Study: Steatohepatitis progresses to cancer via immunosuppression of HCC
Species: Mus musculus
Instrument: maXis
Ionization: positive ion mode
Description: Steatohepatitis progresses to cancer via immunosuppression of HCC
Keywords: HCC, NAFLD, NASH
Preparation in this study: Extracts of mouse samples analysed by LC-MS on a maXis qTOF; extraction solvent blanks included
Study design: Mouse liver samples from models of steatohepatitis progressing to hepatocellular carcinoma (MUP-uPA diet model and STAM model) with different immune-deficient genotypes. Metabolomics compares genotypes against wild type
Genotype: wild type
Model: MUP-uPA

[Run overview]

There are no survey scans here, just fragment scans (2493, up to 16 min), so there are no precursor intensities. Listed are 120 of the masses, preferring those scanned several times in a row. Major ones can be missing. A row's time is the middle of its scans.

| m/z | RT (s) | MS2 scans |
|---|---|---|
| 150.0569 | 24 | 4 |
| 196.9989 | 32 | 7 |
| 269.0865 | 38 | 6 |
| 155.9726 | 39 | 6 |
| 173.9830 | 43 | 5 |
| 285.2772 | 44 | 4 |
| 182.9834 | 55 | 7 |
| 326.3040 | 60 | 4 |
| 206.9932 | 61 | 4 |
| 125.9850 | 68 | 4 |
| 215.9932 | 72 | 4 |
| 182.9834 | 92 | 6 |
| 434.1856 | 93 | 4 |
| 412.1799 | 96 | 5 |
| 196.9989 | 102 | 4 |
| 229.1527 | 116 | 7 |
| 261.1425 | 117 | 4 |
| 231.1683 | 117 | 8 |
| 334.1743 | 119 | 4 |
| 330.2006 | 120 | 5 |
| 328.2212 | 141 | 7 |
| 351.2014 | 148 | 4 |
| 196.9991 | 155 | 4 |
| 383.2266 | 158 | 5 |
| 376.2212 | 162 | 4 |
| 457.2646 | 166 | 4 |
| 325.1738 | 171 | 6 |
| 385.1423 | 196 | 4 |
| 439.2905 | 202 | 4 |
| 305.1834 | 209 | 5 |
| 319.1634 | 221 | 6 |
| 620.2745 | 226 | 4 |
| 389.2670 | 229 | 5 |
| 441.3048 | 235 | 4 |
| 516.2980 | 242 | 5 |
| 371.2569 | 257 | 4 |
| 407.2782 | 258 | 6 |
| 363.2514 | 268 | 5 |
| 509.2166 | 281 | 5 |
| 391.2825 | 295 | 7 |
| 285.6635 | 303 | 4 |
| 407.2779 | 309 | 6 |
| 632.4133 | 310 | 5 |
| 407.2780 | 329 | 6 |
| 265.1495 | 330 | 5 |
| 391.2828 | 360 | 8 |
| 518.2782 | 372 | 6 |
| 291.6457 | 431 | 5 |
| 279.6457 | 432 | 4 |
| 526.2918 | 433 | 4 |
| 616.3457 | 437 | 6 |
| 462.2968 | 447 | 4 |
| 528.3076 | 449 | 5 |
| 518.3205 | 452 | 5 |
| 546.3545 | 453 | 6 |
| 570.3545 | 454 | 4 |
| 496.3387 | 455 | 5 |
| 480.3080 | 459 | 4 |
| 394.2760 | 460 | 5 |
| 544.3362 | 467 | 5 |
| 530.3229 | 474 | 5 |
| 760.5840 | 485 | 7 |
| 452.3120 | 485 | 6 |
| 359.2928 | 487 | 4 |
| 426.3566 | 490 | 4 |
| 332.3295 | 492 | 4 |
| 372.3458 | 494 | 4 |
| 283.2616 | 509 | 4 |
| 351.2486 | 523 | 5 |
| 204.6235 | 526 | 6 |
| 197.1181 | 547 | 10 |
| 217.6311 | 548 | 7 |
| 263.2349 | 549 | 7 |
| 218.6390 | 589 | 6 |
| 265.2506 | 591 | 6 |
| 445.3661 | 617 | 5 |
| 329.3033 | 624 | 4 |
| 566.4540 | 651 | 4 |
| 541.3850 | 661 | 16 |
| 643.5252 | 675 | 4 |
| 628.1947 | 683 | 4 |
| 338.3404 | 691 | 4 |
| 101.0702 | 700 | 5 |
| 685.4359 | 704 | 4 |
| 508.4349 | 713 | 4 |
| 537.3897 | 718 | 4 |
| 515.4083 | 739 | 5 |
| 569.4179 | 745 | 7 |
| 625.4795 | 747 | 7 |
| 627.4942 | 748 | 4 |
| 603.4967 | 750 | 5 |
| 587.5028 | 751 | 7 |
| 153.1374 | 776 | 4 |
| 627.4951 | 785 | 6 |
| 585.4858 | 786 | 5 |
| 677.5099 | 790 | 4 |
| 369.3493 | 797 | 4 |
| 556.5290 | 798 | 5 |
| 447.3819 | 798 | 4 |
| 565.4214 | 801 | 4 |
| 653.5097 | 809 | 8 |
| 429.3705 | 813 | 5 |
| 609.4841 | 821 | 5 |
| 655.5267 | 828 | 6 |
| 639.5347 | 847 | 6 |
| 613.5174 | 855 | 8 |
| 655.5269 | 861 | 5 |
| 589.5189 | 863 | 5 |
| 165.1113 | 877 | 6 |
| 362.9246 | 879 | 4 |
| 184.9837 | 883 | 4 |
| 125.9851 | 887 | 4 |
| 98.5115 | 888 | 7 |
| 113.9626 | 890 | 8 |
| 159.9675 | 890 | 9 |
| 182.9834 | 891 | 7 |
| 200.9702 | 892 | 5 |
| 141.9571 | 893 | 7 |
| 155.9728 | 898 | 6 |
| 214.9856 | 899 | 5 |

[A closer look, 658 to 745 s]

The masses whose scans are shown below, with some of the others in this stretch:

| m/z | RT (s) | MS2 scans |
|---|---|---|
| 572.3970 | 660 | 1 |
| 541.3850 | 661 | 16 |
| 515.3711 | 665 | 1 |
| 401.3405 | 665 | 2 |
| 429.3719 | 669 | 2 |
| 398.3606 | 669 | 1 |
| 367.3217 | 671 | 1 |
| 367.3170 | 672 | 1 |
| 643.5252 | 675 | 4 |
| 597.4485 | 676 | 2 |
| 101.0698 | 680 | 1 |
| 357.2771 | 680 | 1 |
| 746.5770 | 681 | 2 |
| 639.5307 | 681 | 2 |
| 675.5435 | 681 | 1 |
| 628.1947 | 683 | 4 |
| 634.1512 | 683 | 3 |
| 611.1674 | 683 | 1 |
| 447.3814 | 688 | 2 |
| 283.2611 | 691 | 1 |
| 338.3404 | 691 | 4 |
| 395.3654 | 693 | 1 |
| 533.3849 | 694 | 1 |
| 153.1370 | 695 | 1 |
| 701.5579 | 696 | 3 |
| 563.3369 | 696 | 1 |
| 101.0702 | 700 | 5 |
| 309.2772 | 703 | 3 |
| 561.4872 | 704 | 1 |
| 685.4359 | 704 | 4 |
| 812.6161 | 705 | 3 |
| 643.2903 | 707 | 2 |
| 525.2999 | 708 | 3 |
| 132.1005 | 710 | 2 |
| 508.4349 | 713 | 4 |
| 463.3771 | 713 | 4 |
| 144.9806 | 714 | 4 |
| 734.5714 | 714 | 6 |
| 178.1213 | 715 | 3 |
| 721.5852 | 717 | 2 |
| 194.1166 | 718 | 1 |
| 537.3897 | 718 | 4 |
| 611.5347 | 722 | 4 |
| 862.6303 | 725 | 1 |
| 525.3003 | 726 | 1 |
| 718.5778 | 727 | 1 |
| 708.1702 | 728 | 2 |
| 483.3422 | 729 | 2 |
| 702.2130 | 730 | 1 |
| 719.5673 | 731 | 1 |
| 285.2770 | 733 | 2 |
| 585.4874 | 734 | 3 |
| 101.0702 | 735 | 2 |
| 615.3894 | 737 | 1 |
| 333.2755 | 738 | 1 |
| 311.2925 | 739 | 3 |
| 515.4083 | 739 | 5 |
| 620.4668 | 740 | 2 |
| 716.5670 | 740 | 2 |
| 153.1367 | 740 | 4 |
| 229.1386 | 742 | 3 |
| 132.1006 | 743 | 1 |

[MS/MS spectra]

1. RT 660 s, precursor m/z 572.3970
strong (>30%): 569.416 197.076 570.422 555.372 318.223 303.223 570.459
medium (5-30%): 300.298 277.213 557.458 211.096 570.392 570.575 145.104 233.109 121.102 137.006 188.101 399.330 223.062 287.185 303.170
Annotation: Ion formula probably C34H54NO6+. A better scan would help confirm this.

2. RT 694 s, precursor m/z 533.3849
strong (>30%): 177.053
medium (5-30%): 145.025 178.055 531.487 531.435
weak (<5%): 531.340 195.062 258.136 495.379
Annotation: [M+H]+ of C32H52O6; a weak lead is COc1cc(C=CC(=O)OCCCCCCCCCCCCCCCCCCCCCC(=O)O)ccc1O or something close to it. Likely class: Cinnamic acids and derivatives.
Peak assignments: 145.025 C9H5O2+; 177.053 C10H9O3+

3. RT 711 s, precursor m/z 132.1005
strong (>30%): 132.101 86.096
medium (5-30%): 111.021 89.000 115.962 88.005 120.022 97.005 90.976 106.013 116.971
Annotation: Ion C6H14NO2+, likely [M+H]+ of C6H13NO2; structure open.

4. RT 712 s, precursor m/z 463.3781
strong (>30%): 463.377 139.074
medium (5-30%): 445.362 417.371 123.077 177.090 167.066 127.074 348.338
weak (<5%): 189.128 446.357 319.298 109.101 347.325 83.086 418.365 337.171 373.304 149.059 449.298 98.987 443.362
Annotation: Ion formula probably C29H51O4+.
Ranked candidates for C29H50O4 [M+H]+: Alpha-Tocospiro A, CC(=O)C1(O)C(C)=C(C)C(=O)C12CCC(C)(CCCC(C)CCCC(C)CCCC(C)C)O2, p=0.14; (3beta,22R,23R,24S)-3,22,23-Trihydroxystigmastan-6-one, CCC(C(C)C)C(O)C(O)C(C)C1CCC2C3CC(=O)C4CC(O)CCC4(C)C3CCC12C, p=0.12; CC1=C2CCC(C)(CCCC(C)CCCC(C)CCCC(C)C)OC23OC3(C)C(C)(O)C1=O, p=0.04; none of these, p=0.70
Peak assignments: 83.086 C6H11+; 109.101 C8H13+; 127.074 C7H11O2+; 139.074 C8H11O2+; 149.059 C9H9O2+; 177.090 C11H13O2+; 189.128 C13H17O+; 319.298 C22H39O+ loss of C7H12O3; 347.325 C24H43O+ loss of C5H8O3; 373.304 C25H41O2+ loss of C4H10O2; 417.371 C28H49O2+ loss of CH2O2; 445.362 C29H49O3+ loss of H2O; 463.377 precursor

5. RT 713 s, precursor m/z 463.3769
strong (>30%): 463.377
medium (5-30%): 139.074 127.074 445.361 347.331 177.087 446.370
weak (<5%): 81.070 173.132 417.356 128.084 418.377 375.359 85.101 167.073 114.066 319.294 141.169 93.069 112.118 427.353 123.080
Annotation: Ion formula probably C29H51O4+. A better scan would help confirm this.
Ranked candidates for C29H50O4 [M+H]+: Alpha-Tocospiro A, CC(=O)C1(O)C(C)=C(C)C(=O)C12CCC(C)(CCCC(C)CCCC(C)CCCC(C)C)O2, p=0.12; CC1=C2CCC(C)(CCCC(C)CCCC(C)CCCC(C)C)OC23OC3(C)C(C)(O)C1=O, p=0.05; (3beta,22R,23R,24S)-3,22,23-Trihydroxystigmastan-6-one, CCC(C(C)C)C(O)C(O)C(C)C1CCC2C3CC(=O)C4CC(O)CCC4(C)C3CCC12C, p=0.05; CC(C)C(O)CCC(C)C1CCC2C3C(O)CC4CC5(CCC4(C)C3CCC12C)OCCO5, p=0.03; none of these, p=0.75
Peak assignments: 81.070 C6H9+; 85.101 C6H13+; 93.069 C7H9+; 123.080 C8H11O+; 127.074 C7H11O2+; 139.074 C8H11O2+; 173.132 C13H17+; 319.294 C22H39O+ loss of C7H12O3; 347.331 C24H43O+ loss of C5H8O3; 375.359 C26H47O+ loss of C3H4O3; 427.353 C29H47O2+ loss of 2 H2O; 445.361 C29H49O3+ loss of H2O; 463.377 precursor

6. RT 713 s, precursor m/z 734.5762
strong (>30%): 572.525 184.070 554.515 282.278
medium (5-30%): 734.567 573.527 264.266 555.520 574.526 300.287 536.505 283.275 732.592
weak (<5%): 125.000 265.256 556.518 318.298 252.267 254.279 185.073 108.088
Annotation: Precursor loses C6H10O5 to 572.525, C6H12O6 to 554.515. No formula scored well. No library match.

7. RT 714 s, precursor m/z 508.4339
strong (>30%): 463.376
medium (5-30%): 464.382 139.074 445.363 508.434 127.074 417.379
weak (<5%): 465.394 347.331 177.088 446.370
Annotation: Precursor loses C2H7N to 463.376. Ranked ion formulas (unconfirmed): C31H58NO4+ 0.59. Assuming C31H58NO4+: peaks explained: 465.394 C29H53O4+, 463.376 C29H51O4+, 445.363 C29H49O3+, 139.074 C8H11O2+, 127.074 C7H11O2+. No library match.

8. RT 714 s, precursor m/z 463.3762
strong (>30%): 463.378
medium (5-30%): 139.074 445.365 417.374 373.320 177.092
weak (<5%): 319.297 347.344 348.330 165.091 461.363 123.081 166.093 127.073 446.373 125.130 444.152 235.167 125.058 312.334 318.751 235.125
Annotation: Ion formula probably C29H51O4+.
Peak assignments: 123.081 C8H11O+; 125.058 C7H9O2+; 125.130 C9H17+; 127.073 C7H11O2+; 139.074 C8H11O2+; 165.091 C10H13O2+; 235.167 C15H23O2+; 319.297 C22H39O+ loss of C7H12O3; 417.374 C28H49O2+ loss of CH2O2; 445.365 C29H49O3+ loss of H2O; 463.378 precursor

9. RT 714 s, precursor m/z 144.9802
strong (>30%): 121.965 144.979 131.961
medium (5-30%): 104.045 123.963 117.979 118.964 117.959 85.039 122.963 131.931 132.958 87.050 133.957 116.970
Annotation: Likely inorganic or metal-containing ion.

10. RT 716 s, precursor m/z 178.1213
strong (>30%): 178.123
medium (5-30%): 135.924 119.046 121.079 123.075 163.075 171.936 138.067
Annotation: Composition C11H16NO+; not identified further. A better scan would help confirm this.

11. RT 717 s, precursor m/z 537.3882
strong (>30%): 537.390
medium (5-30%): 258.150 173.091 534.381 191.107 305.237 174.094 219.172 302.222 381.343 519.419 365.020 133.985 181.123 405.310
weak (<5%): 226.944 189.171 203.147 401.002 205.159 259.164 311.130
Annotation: Ion formula probably C33H54NaO4+. Another ion of the same compound would help confirm this.

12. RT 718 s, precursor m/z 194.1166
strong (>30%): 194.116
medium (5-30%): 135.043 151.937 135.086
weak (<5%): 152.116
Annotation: Ion formula probably C11H16NO2+.

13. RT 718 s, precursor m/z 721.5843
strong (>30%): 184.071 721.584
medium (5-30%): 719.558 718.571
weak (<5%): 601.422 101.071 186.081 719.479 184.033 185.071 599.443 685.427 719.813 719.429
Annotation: Ion C39H82N2O7P+, likely [M+NH4]+ of C39H78NO7P; structure open.
Peak assignments: 101.071 C4H9N2O+; 184.071 C5H15NO4P+; 721.584 precursor

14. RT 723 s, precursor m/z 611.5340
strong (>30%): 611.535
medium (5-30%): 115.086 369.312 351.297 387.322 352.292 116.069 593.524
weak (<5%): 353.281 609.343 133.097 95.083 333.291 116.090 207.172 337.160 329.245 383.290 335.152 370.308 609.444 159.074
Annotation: [M+H]+ of C36H70N2O5; probably NAOrn 15:0/16:0, CCCCCCCCCCCCCCC(=O)OC(CCCCCCCC)CCCCCCC(=O)NC(CCCN)C(=O)O or a near isomer. Likely class: Carboxylic acids and derivatives.
Peak assignments: 95.083 C7H11+; 115.086 C5H11N2O+; 116.069 C5H10NO2+; 133.097 C5H13N2O2+; 159.074 C6H11N2O3+; 207.172 C14H23O+; 333.291 C21H37N2O+; 351.297 C21H39N2O2+; 353.281 C20H37N2O3+; 369.312 C21H41N2O3+; 383.290 C21H39N2O4+; 387.322 C21H43N2O4+; 593.524 C36H69N2O4+ loss of H2O; 611.535 precursor

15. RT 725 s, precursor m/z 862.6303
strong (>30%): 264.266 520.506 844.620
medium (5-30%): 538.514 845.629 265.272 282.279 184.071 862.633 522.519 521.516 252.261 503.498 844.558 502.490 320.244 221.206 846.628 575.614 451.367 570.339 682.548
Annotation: Likely the lipid Hex2Cer 34:1;O2 (C46H87NO13, [M+H]+). A better scan would help confirm this.
Peak assignments: 264.266 C18H34N+; 282.279 C18H36NO+; 320.244 C16H34NO5+; 502.490 C34H64NO+; 520.506 C34H66NO2+; 522.519 C34H68NO2+; 538.514 C34H68NO3+; 570.339 C26H52NO12+; 575.614 C40H79O+

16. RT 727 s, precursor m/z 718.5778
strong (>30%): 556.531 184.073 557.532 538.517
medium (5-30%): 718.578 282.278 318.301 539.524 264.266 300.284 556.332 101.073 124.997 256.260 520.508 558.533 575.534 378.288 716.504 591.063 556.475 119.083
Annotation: Precursor loses C6H12O6 to 538.517. Ranked ion formulas (unconfirmed): C40H80NO9+ 0.50. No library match. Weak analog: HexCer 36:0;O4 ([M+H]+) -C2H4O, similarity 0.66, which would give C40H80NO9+.

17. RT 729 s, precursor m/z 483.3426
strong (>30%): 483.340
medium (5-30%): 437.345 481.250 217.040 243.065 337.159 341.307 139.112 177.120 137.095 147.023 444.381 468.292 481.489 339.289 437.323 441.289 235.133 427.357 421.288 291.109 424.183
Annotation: Ion formula probably C31H47O4+. A better scan would help confirm this.

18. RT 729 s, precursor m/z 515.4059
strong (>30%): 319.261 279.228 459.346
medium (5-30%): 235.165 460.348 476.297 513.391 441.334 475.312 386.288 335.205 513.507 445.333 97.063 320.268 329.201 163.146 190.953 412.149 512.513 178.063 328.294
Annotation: Ion formula probably C33H55O4+. A better scan would help confirm this.
Peak assignments: 97.063 C6H9O+; 163.146 C12H19+; 235.165 C15H23O2+; 279.228 C18H31O2+; 319.261 C21H35O2+ loss of C12H20O2; 441.334 C29H45O3+ loss of C4H10O; 459.346 C29H47O4+ loss of C4H8

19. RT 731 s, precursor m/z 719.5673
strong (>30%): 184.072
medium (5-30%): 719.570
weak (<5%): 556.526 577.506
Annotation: Ion C39H80N2O7P+, likely [M+H]+ of C39H79N2O7P; structure open.

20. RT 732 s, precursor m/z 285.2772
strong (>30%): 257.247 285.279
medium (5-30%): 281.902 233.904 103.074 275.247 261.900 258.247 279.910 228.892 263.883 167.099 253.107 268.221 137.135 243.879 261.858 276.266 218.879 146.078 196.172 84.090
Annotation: [M+H]+ of C18H36O2; probably ethyl hexadecanoate, CCCCCCCCCCCCCCCC(=O)OCC or a near isomer. Much of the strong signal is not assigned to this ion.

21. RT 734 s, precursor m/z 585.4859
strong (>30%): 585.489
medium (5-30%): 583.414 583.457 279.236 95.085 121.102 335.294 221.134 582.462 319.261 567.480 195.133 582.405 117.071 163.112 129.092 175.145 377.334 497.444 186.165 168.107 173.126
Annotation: Ion formula probably C38H65O4+. A better scan would help confirm this.

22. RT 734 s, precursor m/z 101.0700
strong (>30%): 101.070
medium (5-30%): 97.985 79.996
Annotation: Ion formula probably C4H9N2O+. A better scan would help confirm this.

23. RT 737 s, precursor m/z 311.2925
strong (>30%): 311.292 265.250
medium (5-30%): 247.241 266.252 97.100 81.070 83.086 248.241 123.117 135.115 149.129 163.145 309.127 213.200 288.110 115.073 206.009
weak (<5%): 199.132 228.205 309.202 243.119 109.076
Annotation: Ion C20H39O2+, likely [M+H]+ of C20H38O2; structure open.
Peak assignments: 81.070 C6H9+; 83.086 C6H11+; 97.100 C7H13+; 115.073 C6H11O2+ loss of C14H28; 123.117 C9H15+ loss of C11H24O2; 135.115 C10H15+; 163.145 C12H19+; 247.241 C18H31+; 265.250 C18H33O+ loss of C2H6O; 311.292 precursor

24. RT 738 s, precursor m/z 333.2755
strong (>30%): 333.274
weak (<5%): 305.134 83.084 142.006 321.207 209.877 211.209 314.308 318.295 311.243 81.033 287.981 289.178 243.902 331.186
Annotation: Composition C20H38NaO2+; not identified further. Another ion of the same compound would help confirm this.

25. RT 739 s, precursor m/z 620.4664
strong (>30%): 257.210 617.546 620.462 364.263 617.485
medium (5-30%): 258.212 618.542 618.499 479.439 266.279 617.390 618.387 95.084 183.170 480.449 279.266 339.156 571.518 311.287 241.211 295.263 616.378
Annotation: Composition C33H67NO7P+; not identified further. A better scan would help confirm this.

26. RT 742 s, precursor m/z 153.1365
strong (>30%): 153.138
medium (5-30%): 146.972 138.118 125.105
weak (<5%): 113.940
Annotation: Ion formula probably C9H17N2+.

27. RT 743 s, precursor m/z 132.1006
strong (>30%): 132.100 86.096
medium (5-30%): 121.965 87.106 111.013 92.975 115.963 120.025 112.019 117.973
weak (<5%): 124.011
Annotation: Ion C6H14NO2+, likely [M+H]+ of C6H13NO2; structure open. A better scan would help confirm this.
Ranked candidates for C6H13NO2 [M+H]+: Isoleucine, CCC(C)C(N)C(=O)O, p=0.23; Leucine, CC(C)CC(N)C(=O)O, p=0.05; none of these, p=0.72
Peak assignments: 86.096 C5H12N+ loss of CH2O2; 132.100 precursor

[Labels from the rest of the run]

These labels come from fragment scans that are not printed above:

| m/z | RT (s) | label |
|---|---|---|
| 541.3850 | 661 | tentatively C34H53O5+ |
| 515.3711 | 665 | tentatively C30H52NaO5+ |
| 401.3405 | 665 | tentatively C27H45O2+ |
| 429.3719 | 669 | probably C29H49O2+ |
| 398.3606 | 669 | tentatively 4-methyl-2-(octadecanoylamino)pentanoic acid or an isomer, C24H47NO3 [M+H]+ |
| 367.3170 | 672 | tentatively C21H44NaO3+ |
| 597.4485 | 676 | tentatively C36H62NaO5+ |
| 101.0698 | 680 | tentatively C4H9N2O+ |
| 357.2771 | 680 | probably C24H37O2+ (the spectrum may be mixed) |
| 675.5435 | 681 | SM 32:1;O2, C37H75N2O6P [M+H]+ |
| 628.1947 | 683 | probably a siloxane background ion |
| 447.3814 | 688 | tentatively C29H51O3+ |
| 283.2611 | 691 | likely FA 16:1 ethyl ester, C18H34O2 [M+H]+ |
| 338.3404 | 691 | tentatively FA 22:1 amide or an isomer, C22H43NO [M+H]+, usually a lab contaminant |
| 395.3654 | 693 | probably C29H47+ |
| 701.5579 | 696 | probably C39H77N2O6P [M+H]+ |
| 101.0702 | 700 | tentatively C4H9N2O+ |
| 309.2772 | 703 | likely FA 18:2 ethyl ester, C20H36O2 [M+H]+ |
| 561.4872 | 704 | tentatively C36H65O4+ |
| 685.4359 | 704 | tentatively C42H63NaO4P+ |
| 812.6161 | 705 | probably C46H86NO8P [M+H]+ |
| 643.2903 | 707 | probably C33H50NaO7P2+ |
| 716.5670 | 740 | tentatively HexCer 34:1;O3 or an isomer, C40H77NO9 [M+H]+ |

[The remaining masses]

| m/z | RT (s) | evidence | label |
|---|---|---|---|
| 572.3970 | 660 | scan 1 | tentatively C34H54NO6+ |
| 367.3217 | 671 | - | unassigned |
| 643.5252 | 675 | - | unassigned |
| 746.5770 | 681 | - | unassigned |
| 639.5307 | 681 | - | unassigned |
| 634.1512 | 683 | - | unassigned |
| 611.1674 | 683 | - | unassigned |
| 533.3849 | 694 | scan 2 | tentatively COc1cc(C=CC(=O)OCCCCCCCCCCCCCCCCCCCCCC(=O)O)ccc1O or an isomer, C32H52O6 [M+H]+ |
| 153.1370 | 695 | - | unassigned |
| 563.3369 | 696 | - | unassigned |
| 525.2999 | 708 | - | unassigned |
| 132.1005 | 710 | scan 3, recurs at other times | probably C6H13NO2 [M+H]+ (perhaps background, or a peak's tail) |
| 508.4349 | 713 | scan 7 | unassigned |
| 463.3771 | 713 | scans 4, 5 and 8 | tentatively C29H51O4+ |
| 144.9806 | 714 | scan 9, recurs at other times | probably an inorganic or metal-containing ion (perhaps background, or a peak's tail) |
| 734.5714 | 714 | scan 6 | unassigned |
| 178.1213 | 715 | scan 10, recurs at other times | probably C11H16NO+ (perhaps background, or a peak's tail) |
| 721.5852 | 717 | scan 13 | probably C39H78NO7P [M+NH4]+ |
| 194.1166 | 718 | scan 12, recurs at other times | tentatively C11H16NO2+ (perhaps background, or a peak's tail) |
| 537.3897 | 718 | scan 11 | tentatively C33H54NaO4+ |
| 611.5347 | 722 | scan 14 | likely NAOrn 15:0/16:0 or an isomer, C36H70N2O5 [M+H]+ |
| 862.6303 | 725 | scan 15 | likely Hex2Cer 34:1;O2, C46H87NO13 [M+H]+ |
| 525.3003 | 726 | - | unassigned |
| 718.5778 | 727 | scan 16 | unassigned |
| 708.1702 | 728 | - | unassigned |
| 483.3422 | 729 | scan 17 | tentatively C31H47O4+ |
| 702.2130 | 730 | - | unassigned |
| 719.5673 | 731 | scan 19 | probably C39H79N2O7P [M+H]+ |
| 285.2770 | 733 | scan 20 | likely ethyl hexadecanoate or an isomer, C18H36O2 [M+H]+ (the spectrum may be mixed) |
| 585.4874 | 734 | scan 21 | tentatively C38H65O4+ |
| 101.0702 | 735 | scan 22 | tentatively C4H9N2O+ |
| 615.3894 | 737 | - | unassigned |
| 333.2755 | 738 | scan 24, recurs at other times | probably C20H38NaO2+ (perhaps background, or a peak's tail) |
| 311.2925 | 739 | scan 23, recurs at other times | probably C20H38O2 [M+H]+ (perhaps background, or a peak's tail) |
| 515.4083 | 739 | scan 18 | tentatively C33H55O4+ |
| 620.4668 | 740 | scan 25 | probably C33H67NO7P+ |
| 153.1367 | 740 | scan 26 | tentatively C9H17N2+ |
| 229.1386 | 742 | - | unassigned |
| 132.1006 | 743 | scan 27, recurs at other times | probably C6H13NO2 [M+H]+ (perhaps background, or a peak's tail) |